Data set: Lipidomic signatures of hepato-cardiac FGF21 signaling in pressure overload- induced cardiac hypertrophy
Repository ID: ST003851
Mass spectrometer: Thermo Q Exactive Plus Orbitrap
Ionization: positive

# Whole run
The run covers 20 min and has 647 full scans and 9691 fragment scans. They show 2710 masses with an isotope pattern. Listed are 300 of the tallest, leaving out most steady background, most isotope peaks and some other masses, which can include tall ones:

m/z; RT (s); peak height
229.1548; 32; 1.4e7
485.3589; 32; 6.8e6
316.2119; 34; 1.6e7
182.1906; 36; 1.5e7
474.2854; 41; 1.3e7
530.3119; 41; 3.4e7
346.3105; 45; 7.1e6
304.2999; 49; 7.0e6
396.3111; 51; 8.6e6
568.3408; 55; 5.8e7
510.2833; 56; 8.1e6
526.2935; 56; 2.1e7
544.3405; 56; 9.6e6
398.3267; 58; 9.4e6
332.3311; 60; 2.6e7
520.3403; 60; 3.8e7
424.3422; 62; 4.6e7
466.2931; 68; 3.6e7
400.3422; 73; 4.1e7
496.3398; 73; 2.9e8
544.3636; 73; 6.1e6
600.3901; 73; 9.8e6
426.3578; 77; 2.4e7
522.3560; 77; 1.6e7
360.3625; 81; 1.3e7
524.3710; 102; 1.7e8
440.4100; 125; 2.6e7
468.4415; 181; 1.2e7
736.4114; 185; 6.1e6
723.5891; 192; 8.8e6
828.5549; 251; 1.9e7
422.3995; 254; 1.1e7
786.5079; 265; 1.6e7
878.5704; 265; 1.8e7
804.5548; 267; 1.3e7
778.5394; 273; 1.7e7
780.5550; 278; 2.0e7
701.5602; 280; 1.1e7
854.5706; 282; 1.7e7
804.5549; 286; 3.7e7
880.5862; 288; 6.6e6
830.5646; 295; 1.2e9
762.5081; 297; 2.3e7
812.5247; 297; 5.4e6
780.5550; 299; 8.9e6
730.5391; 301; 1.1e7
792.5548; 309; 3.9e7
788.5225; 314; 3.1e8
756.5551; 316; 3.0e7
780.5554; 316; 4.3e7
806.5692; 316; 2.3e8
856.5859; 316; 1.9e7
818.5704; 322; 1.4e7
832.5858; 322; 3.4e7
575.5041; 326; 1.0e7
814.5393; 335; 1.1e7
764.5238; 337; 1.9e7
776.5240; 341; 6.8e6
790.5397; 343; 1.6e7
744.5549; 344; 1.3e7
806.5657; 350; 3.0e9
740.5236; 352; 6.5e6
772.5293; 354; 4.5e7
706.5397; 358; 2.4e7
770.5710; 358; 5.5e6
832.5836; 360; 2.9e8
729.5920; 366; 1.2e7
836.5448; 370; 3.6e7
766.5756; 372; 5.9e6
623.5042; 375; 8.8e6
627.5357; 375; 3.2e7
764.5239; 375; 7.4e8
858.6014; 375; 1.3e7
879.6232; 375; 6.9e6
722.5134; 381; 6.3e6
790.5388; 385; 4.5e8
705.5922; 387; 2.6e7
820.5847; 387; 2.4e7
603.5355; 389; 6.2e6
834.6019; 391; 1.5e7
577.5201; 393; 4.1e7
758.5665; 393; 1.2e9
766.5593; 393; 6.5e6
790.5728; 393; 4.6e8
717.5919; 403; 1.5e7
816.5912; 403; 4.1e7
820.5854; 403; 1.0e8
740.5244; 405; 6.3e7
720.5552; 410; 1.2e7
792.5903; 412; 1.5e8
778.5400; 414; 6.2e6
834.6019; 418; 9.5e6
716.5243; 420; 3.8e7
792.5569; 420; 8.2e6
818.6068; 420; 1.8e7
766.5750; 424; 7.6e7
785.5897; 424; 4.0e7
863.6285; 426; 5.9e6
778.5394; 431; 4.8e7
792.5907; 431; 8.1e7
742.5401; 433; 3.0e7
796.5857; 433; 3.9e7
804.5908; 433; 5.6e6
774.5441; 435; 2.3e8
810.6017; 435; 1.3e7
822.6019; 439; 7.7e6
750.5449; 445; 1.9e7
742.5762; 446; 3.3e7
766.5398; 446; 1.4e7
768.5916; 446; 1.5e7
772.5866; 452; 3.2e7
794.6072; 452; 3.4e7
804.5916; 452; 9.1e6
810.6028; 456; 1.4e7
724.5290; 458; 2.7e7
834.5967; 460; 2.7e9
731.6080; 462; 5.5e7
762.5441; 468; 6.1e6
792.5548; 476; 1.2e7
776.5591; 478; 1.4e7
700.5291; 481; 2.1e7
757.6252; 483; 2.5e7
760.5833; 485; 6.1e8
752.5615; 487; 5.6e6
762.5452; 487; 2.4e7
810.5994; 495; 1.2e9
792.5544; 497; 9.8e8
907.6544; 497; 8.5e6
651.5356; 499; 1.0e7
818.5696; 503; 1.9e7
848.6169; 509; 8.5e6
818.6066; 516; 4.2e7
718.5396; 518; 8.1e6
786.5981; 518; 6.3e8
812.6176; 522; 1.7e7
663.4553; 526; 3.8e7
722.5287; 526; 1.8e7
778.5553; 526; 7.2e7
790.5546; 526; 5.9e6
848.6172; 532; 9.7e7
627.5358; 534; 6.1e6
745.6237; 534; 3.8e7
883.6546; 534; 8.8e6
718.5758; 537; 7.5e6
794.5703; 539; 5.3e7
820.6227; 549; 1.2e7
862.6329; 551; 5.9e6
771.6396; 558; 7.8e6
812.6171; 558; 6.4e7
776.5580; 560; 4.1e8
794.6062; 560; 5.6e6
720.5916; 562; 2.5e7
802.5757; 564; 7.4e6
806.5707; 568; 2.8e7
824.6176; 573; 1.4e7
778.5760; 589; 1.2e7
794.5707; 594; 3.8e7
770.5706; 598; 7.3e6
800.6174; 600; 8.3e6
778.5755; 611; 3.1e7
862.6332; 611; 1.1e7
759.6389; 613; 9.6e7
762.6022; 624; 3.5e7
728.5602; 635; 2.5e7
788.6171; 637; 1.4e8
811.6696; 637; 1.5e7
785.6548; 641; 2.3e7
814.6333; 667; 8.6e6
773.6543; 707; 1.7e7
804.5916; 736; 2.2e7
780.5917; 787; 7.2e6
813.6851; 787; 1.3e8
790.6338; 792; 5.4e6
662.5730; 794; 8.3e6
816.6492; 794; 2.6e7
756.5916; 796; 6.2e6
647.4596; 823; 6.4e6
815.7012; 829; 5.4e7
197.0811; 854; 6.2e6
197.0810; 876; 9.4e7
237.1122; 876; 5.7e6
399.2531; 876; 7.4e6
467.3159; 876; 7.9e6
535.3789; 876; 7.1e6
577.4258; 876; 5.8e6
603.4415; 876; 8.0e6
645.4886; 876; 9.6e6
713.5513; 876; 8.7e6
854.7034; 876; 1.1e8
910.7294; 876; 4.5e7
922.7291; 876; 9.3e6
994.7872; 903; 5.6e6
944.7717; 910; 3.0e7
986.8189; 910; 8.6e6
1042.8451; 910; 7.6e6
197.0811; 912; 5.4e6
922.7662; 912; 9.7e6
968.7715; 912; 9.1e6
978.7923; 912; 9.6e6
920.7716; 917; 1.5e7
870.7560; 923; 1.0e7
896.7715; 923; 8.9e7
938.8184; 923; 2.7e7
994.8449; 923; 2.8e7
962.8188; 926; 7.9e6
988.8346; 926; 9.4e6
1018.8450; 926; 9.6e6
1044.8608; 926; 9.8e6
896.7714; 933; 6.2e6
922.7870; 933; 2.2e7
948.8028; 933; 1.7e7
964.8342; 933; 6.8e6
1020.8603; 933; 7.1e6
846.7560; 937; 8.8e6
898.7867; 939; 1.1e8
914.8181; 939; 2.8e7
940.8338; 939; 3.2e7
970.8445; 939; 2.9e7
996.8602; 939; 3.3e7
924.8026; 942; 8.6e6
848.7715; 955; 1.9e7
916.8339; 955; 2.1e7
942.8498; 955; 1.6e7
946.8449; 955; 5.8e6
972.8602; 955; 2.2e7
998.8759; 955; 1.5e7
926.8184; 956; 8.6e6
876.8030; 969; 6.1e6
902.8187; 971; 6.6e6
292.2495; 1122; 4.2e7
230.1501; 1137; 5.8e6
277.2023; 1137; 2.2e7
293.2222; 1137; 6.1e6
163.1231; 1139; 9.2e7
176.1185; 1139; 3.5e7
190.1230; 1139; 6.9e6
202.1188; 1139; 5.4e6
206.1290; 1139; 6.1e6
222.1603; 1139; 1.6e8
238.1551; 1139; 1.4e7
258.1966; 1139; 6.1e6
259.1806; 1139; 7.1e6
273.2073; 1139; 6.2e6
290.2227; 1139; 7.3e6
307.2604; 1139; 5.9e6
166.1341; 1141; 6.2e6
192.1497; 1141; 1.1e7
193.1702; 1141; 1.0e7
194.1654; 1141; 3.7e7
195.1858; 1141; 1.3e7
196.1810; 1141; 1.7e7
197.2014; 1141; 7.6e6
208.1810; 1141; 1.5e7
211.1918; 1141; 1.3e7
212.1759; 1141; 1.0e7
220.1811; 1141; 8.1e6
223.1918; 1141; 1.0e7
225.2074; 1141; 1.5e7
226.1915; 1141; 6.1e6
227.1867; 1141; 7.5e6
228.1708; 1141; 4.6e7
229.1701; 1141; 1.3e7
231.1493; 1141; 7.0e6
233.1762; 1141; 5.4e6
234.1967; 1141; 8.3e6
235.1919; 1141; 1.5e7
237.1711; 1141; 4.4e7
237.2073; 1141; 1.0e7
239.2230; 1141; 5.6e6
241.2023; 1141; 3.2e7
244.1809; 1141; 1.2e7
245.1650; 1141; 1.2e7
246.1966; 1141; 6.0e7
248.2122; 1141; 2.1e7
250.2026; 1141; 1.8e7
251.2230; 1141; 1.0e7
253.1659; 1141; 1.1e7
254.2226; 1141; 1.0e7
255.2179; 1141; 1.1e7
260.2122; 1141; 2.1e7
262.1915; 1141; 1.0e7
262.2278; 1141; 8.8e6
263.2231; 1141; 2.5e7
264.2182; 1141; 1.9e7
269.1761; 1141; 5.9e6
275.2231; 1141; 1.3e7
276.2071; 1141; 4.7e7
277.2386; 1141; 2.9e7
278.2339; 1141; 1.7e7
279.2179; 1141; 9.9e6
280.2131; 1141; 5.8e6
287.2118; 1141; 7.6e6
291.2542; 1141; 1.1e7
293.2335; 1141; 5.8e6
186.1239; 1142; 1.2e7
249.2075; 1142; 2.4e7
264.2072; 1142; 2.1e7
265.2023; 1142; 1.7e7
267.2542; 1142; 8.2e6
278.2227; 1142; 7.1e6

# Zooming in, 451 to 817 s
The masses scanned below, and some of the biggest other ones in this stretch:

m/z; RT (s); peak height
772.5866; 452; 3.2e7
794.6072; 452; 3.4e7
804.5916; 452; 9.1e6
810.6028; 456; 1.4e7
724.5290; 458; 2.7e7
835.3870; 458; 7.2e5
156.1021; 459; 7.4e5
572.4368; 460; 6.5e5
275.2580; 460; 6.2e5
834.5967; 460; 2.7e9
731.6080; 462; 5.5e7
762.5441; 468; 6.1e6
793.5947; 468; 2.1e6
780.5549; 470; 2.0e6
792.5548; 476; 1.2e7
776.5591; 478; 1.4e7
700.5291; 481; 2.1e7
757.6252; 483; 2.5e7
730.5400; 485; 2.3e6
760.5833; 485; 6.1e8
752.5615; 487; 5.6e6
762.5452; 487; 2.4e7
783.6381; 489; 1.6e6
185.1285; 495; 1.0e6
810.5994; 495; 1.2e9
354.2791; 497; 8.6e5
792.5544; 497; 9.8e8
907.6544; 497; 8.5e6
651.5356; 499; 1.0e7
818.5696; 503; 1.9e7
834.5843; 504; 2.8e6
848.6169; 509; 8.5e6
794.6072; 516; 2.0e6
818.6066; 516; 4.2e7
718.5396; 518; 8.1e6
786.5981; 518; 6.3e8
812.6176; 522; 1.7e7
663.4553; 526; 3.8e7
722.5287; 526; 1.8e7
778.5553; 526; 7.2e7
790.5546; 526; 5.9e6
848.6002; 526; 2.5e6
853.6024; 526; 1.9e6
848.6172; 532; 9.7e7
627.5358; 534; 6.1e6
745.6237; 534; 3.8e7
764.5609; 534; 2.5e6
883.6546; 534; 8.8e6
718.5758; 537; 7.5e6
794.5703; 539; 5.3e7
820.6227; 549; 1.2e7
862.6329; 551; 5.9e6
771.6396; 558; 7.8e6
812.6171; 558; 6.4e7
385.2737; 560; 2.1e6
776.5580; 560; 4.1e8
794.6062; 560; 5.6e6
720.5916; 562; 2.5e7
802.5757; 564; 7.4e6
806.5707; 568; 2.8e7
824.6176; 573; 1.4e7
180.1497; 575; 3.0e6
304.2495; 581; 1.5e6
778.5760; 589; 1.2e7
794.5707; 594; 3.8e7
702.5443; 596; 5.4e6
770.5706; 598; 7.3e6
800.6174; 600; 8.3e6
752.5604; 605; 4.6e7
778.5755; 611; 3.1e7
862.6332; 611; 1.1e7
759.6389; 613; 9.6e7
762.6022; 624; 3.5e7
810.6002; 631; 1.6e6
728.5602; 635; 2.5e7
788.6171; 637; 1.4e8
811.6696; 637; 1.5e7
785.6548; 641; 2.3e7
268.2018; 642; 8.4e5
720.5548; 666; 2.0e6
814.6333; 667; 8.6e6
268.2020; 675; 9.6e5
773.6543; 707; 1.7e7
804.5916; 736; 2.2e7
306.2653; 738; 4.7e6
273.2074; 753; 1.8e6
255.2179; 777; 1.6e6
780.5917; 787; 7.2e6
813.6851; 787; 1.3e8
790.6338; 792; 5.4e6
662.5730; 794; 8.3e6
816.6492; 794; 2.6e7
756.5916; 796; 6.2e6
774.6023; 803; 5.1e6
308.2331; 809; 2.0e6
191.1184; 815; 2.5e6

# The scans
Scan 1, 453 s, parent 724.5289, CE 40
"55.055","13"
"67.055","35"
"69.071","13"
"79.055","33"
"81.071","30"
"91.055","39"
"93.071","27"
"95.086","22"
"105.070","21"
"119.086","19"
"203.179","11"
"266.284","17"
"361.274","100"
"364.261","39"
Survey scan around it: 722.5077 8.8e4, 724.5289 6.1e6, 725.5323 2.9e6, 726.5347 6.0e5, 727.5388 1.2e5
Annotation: The ion is C41H75NO7P+. Estimated probability 1.00. Class: Glycerophospholipids.
Annotated peaks:
- 55.055 C4H7+
- 67.055 C5H7+
- 69.071 C5H9+
- 79.055 C6H7+
- 81.071 C6H9+
- 91.055 C7H7+
- 93.071 C7H9+
- 95.086 C7H11+
- 105.070 C8H9+
- 119.086 C9H11+
- 203.179 C15H23+
- 266.284 C18H36N+
- 361.274 C23H37O3+
- 364.261 C22H36O4+•

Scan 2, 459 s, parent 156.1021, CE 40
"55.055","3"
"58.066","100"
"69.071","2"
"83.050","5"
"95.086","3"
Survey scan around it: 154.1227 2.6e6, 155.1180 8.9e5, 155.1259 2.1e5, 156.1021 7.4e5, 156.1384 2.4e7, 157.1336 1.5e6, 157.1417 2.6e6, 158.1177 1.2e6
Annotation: Likely formula C8H13NO2 ([M+H]+, ion C8H14NO2+). Estimated probability 0.71. The spectrum may be mixed.
Annotated peaks:
- 58.066 C3H8N+ (C5H6O2 lost)
- 83.050 C5H7O+ (C3H7NO lost)

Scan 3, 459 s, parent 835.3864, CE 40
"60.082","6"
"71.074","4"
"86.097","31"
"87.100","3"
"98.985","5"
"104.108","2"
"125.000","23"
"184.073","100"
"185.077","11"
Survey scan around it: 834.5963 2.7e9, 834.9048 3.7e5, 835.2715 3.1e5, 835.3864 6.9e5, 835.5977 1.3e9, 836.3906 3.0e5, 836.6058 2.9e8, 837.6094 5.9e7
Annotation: By mass alone: 86.097 C5H12N+, 60.082 C3H10N+. No formula scored well. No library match. The spectrum may be mixed.

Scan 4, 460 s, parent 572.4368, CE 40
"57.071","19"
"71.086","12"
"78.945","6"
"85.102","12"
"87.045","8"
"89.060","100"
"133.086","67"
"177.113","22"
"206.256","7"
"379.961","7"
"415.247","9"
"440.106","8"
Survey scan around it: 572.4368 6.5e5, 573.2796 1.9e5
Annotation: [M+NH4]+ of C28H58O10; a weak lead is CCCCCCCCCCOCCOCCOCCOCCOCCOCCOCCOCCOCCO or something close to it. Estimated probability 0.51. Class: Organooxygen compounds.
Annotated peaks:
- 57.071 C4H9+
- 71.086 C5H11+
- 85.102 C6H13+
- 87.045 C4H7O2+
- 89.060 C4H9O2+
- 133.086 C6H13O3+
- 177.113 C8H17O4+

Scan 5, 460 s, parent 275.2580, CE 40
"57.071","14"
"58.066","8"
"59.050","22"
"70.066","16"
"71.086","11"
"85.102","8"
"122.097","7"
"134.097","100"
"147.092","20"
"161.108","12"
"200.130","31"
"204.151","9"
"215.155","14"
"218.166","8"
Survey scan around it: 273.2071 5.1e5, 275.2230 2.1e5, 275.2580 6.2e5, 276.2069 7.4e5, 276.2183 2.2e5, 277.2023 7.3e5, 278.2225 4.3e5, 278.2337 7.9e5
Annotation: By mass alone: 85.102 C6H13+, 71.086 C5H11+, 70.066 C4H8N+, 59.050 C3H7O+, 57.071 C4H9+. Often a marker: 70.066 (proline immonium); isomers are possible. No formula scored well. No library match.

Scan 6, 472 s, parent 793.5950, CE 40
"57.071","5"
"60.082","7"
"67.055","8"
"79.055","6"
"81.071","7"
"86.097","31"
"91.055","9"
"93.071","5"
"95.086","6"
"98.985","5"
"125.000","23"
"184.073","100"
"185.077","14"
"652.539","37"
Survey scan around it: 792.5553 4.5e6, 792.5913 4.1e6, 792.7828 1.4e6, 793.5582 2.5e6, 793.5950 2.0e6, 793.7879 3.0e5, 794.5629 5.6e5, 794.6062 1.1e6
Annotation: Probably PC O-38:6, C46H82NO7P, as [M+H]+. The selected precursor is its M+1 isotope peak. Estimated probability 0.83. The spectrum may be mixed.

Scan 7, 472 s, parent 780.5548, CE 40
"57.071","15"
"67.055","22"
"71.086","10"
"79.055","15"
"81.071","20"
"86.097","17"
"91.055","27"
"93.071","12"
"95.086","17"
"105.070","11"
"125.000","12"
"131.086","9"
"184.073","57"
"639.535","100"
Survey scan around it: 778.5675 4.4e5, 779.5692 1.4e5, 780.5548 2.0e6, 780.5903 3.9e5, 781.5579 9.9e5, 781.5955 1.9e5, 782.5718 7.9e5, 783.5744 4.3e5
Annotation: Tentative composition C44H79NO8P+. Estimated probability 0.71.
Annotated peaks:
- 57.071 C4H9+
- 67.055 C5H7+
- 71.086 C5H11+
- 79.055 C6H7+
- 81.071 C6H9+
- 86.097 C5H12N+
- 91.055 C7H7+
- 93.071 C7H9+
- 95.086 C7H11+
- 105.070 C8H9+
- 125.000 C2H6O4P+
- 131.086 C10H11+
- 184.073 C5H15NO4P+

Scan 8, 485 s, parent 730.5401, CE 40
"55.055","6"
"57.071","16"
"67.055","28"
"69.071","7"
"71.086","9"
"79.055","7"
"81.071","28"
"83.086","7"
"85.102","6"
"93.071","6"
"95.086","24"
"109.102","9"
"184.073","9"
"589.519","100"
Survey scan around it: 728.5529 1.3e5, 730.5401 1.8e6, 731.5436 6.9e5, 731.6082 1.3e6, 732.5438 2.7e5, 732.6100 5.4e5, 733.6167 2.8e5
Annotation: The ion is C40H77NO8P+. Estimated probability 1.00.
Annotated peaks:
- 55.055 C4H7+
- 57.071 C4H9+
- 67.055 C5H7+
- 69.071 C5H9+
- 71.086 C5H11+
- 79.055 C6H7+
- 81.071 C6H9+
- 83.086 C6H11+
- 85.102 C6H13+
- 93.071 C7H9+
- 95.086 C7H11+
- 109.102 C8H13+
- 184.073 C5H15NO4P+
- 589.519 C38H69O4+

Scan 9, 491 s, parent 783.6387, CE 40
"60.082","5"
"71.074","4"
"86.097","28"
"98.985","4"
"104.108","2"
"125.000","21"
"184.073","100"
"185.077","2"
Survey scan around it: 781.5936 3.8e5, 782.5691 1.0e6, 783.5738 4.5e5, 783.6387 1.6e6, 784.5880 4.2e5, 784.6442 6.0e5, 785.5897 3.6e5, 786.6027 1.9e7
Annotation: Level 3: SM 40:3;O2 | C45H87N2O6P | [M+H]+. Sum composition; the individual chains are not resolved.
Annotated peaks:
- 60.082 C3H10N+
- 86.097 C5H12N+
- 125.000 C2H6O4P+
- 184.073 C5H15NO4P+

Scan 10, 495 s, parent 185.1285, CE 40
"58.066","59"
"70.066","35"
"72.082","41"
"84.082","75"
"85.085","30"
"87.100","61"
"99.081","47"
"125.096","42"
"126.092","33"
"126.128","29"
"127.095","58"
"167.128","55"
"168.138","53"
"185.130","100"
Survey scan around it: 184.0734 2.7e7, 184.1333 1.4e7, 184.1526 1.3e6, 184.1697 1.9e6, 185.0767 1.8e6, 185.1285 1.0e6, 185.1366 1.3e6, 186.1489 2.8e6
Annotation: The ion is C9H17N2O2+. Another ion of the same compound would help confirm this. Estimated probability 0.91.
Annotated peaks:
- 58.066 C3H8N+
- 70.066 C4H8N+
- 72.082 C4H10N+
- 84.082 C5H10N+
- 99.081 C6H11O+ (C3H6N2O lost)
- 125.096 C8H13O+ (CH4N2O lost)
- 126.092 C7H12NO+ (C2H5NO lost)
- 126.128 C8H16N+ (CHNO2 lost)
- 185.130 C9H17N2O2+ (precursor)

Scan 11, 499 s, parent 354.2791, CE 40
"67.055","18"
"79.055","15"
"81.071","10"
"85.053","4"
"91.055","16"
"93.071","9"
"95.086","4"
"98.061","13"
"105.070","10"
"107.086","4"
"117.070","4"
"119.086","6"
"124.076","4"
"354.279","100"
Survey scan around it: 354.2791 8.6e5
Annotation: Tentative composition C24H36NO+. Estimated probability 0.59.
Annotated peaks:
- 67.055 C5H7+
- 79.055 C6H7+
- 81.071 C6H9+
- 91.055 C7H7+
- 93.071 C7H9+
- 95.086 C7H11+
- 98.061 C5H8NO+
- 105.070 C8H9+
- 107.086 C8H11+
- 117.070 C9H9+
- 119.086 C9H11+
- 124.076 C7H10NO+
- 354.279 C24H36NO+ (precursor)

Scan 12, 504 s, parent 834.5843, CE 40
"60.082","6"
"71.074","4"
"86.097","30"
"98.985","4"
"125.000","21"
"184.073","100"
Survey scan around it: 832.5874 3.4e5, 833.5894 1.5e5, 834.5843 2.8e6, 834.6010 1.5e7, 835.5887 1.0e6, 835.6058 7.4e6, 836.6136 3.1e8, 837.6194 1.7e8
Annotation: A weak lead: PC 36:2;O3, C44H84NO11P, [M+H]+. Estimated probability 0.53. The spectrum may be mixed.
Annotated peaks:
- 60.082 C3H10N+
- 86.097 C5H12N+
- 98.985 H4O4P+
- 125.000 C2H6O4P+
- 184.073 C5H15NO4P+

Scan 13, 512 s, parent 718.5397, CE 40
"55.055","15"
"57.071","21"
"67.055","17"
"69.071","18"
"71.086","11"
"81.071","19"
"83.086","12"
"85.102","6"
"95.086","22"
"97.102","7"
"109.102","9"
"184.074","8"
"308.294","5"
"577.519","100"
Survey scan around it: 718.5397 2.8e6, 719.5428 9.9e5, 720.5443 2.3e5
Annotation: The ion is C39H77NO8P+. Estimated probability 1.00. Class: Glycerophospholipids.
Annotated peaks:
- 55.055 C4H7+
- 57.071 C4H9+
- 67.055 C5H7+
- 69.071 C5H9+
- 71.086 C5H11+
- 81.071 C6H9+
- 83.086 C6H11+
- 85.102 C6H13+
- 95.086 C7H11+
- 97.102 C7H13+
- 109.102 C8H13+
- 184.074 C5H15NO4P+
- 577.519 C37H69O4+

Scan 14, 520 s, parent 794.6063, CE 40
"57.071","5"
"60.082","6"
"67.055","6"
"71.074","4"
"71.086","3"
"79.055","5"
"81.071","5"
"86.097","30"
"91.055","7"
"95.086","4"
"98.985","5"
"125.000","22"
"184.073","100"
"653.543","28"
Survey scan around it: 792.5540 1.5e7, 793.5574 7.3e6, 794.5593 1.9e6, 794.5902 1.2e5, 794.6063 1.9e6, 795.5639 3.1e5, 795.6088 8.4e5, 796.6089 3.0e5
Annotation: Lipid PC O-38:5 (C46H84NO7P, [M+H]+); chains and positions are not fixed. Estimated probability 0.95.
Annotated peaks:
- 57.071 C4H9+
- 60.082 C3H10N+
- 67.055 C5H7+
- 79.055 C6H7+
- 81.071 C6H9+
- 86.097 C5H12N+
- 91.055 C7H7+
- 98.985 H4O4P+
- 125.000 C2H6O4P+
- 184.073 C5H15NO4P+

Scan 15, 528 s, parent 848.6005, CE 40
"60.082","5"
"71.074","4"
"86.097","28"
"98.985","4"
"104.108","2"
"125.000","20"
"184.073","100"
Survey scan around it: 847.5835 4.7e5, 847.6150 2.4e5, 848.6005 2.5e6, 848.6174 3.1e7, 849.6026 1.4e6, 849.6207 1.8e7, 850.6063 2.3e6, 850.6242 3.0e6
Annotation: By mass alone: 86.097 C5H12N+, 60.082 C3H10N+. No formula scored well. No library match. The spectrum may be mixed.

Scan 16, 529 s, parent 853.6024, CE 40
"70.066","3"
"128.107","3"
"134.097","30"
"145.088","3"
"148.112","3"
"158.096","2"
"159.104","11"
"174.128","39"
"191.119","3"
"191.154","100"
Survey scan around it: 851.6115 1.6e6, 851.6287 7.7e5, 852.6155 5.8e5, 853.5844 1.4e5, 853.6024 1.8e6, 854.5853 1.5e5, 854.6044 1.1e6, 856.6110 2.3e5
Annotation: By mass alone: 174.128 C12H16N+. No formula scored well. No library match.

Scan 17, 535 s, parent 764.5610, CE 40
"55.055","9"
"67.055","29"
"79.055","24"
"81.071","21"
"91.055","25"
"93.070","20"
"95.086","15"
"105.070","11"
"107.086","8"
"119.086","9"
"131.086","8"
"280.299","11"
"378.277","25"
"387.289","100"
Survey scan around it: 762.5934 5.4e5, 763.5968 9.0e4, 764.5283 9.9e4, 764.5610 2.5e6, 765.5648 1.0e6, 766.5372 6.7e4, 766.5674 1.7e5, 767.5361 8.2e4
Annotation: The ion is C44H79NO7P+. Estimated probability 0.99. Class: Glycerophospholipids.
Annotated peaks:
- 55.055 C4H7+
- 67.055 C5H7+
- 79.055 C6H7+
- 81.071 C6H9+
- 91.055 C7H7+
- 93.070 C7H9+
- 95.086 C7H11+
- 105.070 C8H9+
- 107.086 C8H11+
- 119.086 C9H11+
- 131.086 C10H11+
- 378.277 C19H41NO4P+

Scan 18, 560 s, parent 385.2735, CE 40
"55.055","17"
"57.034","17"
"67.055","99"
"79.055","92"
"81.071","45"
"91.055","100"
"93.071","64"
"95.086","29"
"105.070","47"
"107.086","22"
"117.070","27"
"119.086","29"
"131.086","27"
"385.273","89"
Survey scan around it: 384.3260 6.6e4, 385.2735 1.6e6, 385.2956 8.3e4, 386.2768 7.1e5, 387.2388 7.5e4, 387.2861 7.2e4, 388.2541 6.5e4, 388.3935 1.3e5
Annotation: Ranked ion formulas (unconfirmed): C25H37O3+ 0.84. If C25H37O3+: assigned ions: 131.086 C10H11+, 119.086 C9H11+, 117.070 C9H9+, 107.086 C8H11+, 105.070 C8H9+, 95.086 C7H11+, 93.071 C7H9+, 91.055 C7H7+, 81.071 C6H9+, 79.055 C6H7+, 67.055 C5H7+, 57.034 C3H5O+, 55.055 C4H7+. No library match.

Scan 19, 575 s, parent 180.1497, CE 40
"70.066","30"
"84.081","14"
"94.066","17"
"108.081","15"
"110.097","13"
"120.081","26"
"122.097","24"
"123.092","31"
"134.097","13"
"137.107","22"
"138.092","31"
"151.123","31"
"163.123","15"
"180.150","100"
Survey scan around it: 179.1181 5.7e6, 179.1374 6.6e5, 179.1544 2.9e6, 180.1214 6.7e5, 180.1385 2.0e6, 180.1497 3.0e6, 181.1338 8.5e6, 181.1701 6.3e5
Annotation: The ion is C10H18N3+. Estimated probability 0.99. The spectrum may be mixed.
Annotated peaks:
- 70.066 C4H8N+
- 84.081 C5H10N+ (C5H8N2 lost)
- 94.066 C6H8N+ (C4H10N2 lost)
- 108.081 C7H10N+ (C3H8N2 lost)
- 110.097 C7H12N+ (C3H6N2 lost)
- 123.092 C7H11N2+ (C3H7N lost)
- 137.107 C8H13N2+ (C2H5N lost)
- 151.123 C9H15N2+ (CH3N lost)
- 163.123 C10H15N2+ (NH3 lost)
- 180.150 C10H18N3+ (precursor)

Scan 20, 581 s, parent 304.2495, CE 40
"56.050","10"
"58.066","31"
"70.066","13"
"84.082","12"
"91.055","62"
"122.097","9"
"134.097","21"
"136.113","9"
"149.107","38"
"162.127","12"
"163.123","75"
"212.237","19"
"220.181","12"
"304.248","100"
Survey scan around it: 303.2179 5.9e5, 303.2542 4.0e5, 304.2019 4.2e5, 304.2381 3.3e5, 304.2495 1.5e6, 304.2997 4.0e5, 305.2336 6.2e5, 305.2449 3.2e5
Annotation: By mass alone: 149.107 C9H13N2+, 91.055 C7H7+, 84.082 C5H10N+, 70.066 C4H8N+, 58.066 C3H8N+, 56.050 C3H6N+. Often a marker: 91.055 (benzyl or tropylium), 84.082 (lysine or pipecolate immonium), 70.066 (proline immonium); isomers are possible. No formula scored well. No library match. The spectrum may be mixed.

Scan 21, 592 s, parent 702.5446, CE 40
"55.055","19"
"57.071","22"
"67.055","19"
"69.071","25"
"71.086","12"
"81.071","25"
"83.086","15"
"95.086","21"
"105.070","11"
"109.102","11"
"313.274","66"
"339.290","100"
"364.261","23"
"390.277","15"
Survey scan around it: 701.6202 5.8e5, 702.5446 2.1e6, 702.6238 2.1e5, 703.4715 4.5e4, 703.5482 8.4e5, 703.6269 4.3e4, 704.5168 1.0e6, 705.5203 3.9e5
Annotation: The ion is C39H77NO7P+. Estimated probability 1.00. Class: Glycerophospholipids.
Annotated peaks:
- 55.055 C4H7+
- 57.071 C4H9+
- 67.055 C5H7+
- 69.071 C5H9+
- 71.086 C5H11+
- 81.071 C6H9+
- 83.086 C6H11+
- 95.086 C7H11+
- 105.070 C8H9+
- 109.102 C8H13+
- 313.274 C19H37O3+
- 339.290 C21H39O3+
- 364.261 C18H39NO4P+
- 390.277 C20H41NO4P+

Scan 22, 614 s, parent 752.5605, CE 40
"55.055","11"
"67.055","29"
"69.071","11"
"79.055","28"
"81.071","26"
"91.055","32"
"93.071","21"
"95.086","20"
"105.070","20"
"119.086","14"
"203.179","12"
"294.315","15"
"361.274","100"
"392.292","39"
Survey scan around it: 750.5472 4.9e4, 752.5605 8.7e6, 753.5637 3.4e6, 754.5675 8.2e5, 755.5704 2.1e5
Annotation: Level 3: C43H78NO7P | [M+H]+ | PE O-38:5 or isomer. Only the total of carbons and double bonds is known.
Annotated peaks:
- 91.055 C7H7+
- 93.071 C7H9+
- 95.086 C7H11+
- 105.070 C8H9+
- 119.086 C9H11+
- 203.179 C15H23+
- 361.274 C23H37O3+
- 392.292 C24H40O4+•

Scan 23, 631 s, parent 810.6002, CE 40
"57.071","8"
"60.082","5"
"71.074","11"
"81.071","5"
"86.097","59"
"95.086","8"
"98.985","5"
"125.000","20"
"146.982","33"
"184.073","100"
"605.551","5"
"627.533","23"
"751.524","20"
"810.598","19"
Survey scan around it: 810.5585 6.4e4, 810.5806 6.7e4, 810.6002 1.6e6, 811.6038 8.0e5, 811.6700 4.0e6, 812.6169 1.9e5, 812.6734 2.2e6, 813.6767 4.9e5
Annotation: The ion is C44H86NNaO8P+. Estimated probability 0.98. Class: Glycerophospholipids. Another ion of the same compound would help confirm this.
Annotated peaks:
- 57.071 C4H9+
- 60.082 C3H10N+
- 81.071 C6H9+
- 86.097 C5H12N+
- 95.086 C7H11+
- 146.982 C2H5NaO4P+
- 810.598 C44H86NNaO8P+ (precursor)

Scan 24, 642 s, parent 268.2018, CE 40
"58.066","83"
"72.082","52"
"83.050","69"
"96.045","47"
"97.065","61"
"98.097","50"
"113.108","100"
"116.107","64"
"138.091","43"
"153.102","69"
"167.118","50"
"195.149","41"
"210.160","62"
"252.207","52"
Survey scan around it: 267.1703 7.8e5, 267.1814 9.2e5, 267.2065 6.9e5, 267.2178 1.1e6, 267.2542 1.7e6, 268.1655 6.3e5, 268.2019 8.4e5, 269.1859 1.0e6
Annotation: By mass alone: 113.108 C6H13N2+, 98.097 C6H12N+, 97.065 C6H9O+, 96.045 C5H6NO+, 83.050 C5H7O+, 72.082 C4H10N+, 58.066 C3H8N+. No formula scored well. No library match. The spectrum may be mixed.

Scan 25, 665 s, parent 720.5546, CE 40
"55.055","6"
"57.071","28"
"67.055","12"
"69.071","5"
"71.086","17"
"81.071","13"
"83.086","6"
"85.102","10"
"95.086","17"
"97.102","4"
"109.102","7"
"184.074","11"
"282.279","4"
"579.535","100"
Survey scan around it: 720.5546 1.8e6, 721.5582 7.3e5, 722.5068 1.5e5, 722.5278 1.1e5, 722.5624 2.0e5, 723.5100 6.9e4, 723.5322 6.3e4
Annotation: The ion is C39H79NO8P+. Estimated probability 1.00. Class: Glycerophospholipids.
Annotated peaks:
- 55.055 C4H7+
- 57.071 C4H9+
- 67.055 C5H7+
- 69.071 C5H9+
- 71.086 C5H11+
- 81.071 C6H9+
- 83.086 C6H11+
- 85.102 C6H13+
- 95.086 C7H11+
- 109.102 C8H13+
- 184.074 C5H15NO4P+
- 579.535 C37H71O4+

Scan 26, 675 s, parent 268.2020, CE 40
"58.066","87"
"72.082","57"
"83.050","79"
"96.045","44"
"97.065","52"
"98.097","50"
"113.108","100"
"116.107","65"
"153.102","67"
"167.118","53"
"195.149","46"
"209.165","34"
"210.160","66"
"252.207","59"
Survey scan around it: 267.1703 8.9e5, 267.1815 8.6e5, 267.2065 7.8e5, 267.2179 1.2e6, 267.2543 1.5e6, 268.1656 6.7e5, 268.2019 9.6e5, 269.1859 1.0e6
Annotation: Ranked ion formulas (unconfirmed): C14H26N3O2+ 0.52. Top candidate: [M+H]+ of C14H25N3O2. If C14H26N3O2+: peaks explained: 209.165 C12H21N2O+, 195.149 C11H19N2O+, 167.118 C9H15N2O+, 153.102 C8H13N2O+, 116.107 C6H14NO+, 113.108 C6H13N2+, 98.097 C6H12N+, 97.065 C6H9O+, 96.045 C5H6NO+, 83.050 C5H7O+, 72.082 C4H10N+, 58.066 C3H8N+. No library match. The spectrum may be mixed.

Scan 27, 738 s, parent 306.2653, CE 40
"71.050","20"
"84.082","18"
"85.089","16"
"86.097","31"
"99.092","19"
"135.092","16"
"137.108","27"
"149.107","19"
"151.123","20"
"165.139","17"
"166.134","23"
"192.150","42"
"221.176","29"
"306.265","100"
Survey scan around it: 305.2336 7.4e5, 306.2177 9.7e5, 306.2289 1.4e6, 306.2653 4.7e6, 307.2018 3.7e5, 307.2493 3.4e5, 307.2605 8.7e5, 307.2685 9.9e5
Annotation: By mass alone: 166.134 C9H16N3+, 165.139 C10H17N2+, 151.123 C9H15N2+, 149.107 C9H13N2+, 137.108 C8H13N2+, 99.092 C5H11N2+, 86.097 C5H12N+, 84.082 C5H10N+, 71.050 C4H7O+. Often a marker: 86.097 (leucine or isoleucine immonium), 84.082 (lysine or pipecolate immonium); isomers are possible. Ranked ion formulas (unconfirmed): C17H32N5+ 0.35. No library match.

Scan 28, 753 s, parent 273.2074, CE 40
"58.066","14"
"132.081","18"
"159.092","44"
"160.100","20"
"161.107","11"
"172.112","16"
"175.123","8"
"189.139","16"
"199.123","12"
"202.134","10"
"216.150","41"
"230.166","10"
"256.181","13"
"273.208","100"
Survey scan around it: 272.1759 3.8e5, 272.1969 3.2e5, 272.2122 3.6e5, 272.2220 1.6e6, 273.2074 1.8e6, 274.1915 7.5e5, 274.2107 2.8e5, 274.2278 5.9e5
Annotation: Level 4: C16H24N4 | [M+H]+.
Annotated peaks:
- 58.066 C3H8N+
- 132.081 C9H10N+
- 159.092 C10H11N2+
- 160.100 C10H12N2+•
- 172.112 C12H14N+
- 175.123 C11H15N2+ (C5H10N2 lost)
- 189.139 C12H17N2+ (C4H8N2 lost)
- 199.123 C13H15N2+ (C3H10N2 lost)
- 202.134 C12H16N3+ (C4H9N lost)
- 216.150 C13H18N3+ (C3H7N lost)
- 230.166 C14H20N3+ (C2H5N lost)
- 273.208 C16H25N4+ (precursor)

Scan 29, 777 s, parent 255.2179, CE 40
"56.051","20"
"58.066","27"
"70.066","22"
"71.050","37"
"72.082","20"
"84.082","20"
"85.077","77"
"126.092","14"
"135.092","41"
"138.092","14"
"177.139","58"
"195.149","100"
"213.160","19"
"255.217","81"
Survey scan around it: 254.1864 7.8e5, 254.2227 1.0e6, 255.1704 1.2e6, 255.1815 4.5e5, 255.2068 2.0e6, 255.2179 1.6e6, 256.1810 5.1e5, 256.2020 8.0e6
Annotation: By mass alone: 85.077 C4H9N2+, 84.082 C5H10N+, 72.082 C4H10N+, 70.066 C4H8N+, 58.066 C3H8N+, 56.051 C3H6N+. Often a marker: 84.082 (lysine or pipecolate immonium), 70.066 (proline immonium); isomers are possible. Ranked ion formulas (unconfirmed): C13H27N4O+ 0.43. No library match. The spectrum may be mixed.

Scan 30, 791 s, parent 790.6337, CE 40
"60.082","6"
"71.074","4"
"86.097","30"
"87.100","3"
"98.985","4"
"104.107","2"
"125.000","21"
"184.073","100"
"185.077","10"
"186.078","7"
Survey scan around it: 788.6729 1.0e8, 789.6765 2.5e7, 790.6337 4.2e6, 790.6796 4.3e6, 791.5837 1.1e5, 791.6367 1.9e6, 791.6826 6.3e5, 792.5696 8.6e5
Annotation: The ion is C44H89NO8P+. Estimated probability 1.00. Class: Glycerophospholipids.
Annotated peaks:
- 60.082 C3H10N+
- 86.097 C5H12N+
- 98.985 H4O4P+
- 125.000 C2H6O4P+
- 184.073 C5H15NO4P+

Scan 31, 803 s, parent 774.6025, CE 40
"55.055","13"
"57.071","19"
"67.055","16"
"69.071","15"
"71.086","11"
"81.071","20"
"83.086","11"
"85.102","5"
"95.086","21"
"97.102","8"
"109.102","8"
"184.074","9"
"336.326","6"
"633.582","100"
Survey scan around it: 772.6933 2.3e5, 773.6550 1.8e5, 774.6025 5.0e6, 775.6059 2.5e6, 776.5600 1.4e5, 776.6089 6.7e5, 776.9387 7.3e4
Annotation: The ion is C43H85NO8P+. Estimated probability 1.00. Class: Glycerophospholipids.
Annotated peaks:
- 55.055 C4H7+
- 57.071 C4H9+
- 67.055 C5H7+
- 69.071 C5H9+
- 71.086 C5H11+
- 81.071 C6H9+
- 83.086 C6H11+
- 85.102 C6H13+
- 95.086 C7H11+
- 97.102 C7H13+
- 109.102 C8H13+
- 184.074 C5H15NO4P+
- 633.582 C41H77O4+

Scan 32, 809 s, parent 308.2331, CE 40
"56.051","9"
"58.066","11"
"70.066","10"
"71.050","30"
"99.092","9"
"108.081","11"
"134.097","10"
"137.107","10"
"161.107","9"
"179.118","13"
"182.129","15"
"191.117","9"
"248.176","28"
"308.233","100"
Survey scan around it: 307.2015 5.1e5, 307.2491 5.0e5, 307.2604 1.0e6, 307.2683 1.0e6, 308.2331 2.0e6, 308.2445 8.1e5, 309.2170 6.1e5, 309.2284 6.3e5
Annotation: By mass alone: 137.107 C8H13N2+, 108.081 C7H10N+, 99.092 C5H11N2+, 71.050 C4H7O+, 70.066 C4H8N+, 58.066 C3H8N+, 56.051 C3H6N+. Often a marker: 70.066 (proline immonium); isomers are possible. No formula scored well. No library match. The spectrum may be mixed.

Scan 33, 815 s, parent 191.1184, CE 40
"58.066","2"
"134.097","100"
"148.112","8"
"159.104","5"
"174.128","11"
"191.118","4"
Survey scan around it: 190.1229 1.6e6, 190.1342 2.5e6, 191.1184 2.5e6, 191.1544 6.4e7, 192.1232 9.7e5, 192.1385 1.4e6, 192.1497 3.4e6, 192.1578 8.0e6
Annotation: By mass alone: 148.112 C10H14N+. No formula scored well. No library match. The spectrum may be mixed.

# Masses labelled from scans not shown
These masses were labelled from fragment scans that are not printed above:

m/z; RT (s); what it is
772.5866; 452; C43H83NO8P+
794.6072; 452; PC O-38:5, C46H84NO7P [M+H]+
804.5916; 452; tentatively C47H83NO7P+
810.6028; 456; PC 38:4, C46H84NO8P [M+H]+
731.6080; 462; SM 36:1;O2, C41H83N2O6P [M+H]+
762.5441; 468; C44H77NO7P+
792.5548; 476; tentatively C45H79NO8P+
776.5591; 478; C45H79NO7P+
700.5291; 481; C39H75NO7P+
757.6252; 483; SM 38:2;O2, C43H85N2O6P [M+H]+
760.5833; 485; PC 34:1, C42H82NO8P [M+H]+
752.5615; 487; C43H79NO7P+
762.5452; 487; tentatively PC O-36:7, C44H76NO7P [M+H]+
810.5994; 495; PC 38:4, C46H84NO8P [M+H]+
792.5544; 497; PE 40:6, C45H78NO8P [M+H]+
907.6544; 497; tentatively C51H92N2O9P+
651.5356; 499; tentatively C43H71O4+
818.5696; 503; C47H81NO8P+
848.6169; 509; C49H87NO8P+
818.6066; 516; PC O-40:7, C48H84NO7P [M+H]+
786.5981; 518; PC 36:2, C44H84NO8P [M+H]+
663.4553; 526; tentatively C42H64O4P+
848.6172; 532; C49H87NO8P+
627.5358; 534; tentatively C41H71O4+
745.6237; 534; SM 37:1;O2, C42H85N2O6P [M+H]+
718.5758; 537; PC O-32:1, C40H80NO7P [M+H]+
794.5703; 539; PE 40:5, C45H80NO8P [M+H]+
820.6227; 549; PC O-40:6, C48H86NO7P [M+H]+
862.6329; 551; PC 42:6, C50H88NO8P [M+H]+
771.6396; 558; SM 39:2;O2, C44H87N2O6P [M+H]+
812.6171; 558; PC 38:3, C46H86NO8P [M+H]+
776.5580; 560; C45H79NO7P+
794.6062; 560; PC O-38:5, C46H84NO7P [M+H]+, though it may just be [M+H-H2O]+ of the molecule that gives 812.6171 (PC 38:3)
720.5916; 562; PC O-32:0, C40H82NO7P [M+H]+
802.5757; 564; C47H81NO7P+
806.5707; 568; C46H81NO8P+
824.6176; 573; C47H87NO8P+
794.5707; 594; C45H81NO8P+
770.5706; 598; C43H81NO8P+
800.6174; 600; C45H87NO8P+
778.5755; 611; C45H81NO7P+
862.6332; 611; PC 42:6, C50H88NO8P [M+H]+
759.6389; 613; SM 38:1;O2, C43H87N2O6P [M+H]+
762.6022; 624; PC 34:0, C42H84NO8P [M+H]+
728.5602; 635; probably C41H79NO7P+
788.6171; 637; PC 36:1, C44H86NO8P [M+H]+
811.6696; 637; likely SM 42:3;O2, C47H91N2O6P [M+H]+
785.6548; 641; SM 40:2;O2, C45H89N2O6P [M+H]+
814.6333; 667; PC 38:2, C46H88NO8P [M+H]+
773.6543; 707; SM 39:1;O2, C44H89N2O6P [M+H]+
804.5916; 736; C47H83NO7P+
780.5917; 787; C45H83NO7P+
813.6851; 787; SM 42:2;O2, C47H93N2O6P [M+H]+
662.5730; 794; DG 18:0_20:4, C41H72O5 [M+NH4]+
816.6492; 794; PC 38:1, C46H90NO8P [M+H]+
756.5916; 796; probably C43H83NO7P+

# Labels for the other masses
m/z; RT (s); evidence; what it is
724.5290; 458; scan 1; C41H75NO7P+
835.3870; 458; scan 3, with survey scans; probably an isotope peak of 834.8812
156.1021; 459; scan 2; probably C8H13NO2 [M+H]+ (the spectrum may be mixed)
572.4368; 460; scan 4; tentatively CCCCCCCCCCOCCOCCOCCOCCOCCOCCOCCOCCOCCO or an isomer, C28H58O10 [M+NH4]+, usually a lab contaminant
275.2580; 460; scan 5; no label
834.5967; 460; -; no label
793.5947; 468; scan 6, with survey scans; probably an isotope peak of 792.5913
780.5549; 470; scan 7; tentatively C44H79NO8P+
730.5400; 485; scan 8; C40H77NO8P+
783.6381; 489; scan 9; SM 40:3;O2, C45H87N2O6P [M+H]+
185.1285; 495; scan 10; probably C9H17N2O2+
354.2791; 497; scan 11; tentatively C24H36NO+
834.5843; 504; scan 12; tentatively PC 36:2;O3, C44H84NO11P [M+H]+ (the spectrum may be mixed)
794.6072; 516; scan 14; PC O-38:5, C46H84NO7P [M+H]+
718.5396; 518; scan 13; C39H77NO8P+
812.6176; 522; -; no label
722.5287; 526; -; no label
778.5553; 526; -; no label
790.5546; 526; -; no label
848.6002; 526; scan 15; no label
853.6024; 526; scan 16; no label
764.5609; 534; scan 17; C44H79NO7P+
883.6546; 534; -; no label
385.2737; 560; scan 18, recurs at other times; no label (perhaps background, or a peak's tail)
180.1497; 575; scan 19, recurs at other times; C10H18N3+ (the spectrum may be mixed) (perhaps background, or a peak's tail)
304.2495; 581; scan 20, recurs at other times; no label (perhaps background, or a peak's tail)
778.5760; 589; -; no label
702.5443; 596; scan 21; C39H77NO7P+
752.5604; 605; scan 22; tentatively PE O-38:5 or an isomer, C43H78NO7P [M+H]+
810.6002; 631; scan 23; probably C44H86NNaO8P+
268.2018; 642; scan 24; no label
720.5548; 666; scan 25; C39H79NO8P+
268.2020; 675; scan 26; no label
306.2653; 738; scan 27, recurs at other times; no label (perhaps background, or a peak's tail)
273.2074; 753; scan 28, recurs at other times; probably C16H24N4 [M+H]+ (perhaps background, or a peak's tail)
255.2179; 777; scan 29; no label
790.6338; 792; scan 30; C44H89NO8P+
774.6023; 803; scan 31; C43H85NO8P+
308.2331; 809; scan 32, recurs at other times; no label (perhaps background, or a peak's tail)
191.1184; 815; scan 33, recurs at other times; no label (perhaps background, or a peak's tail)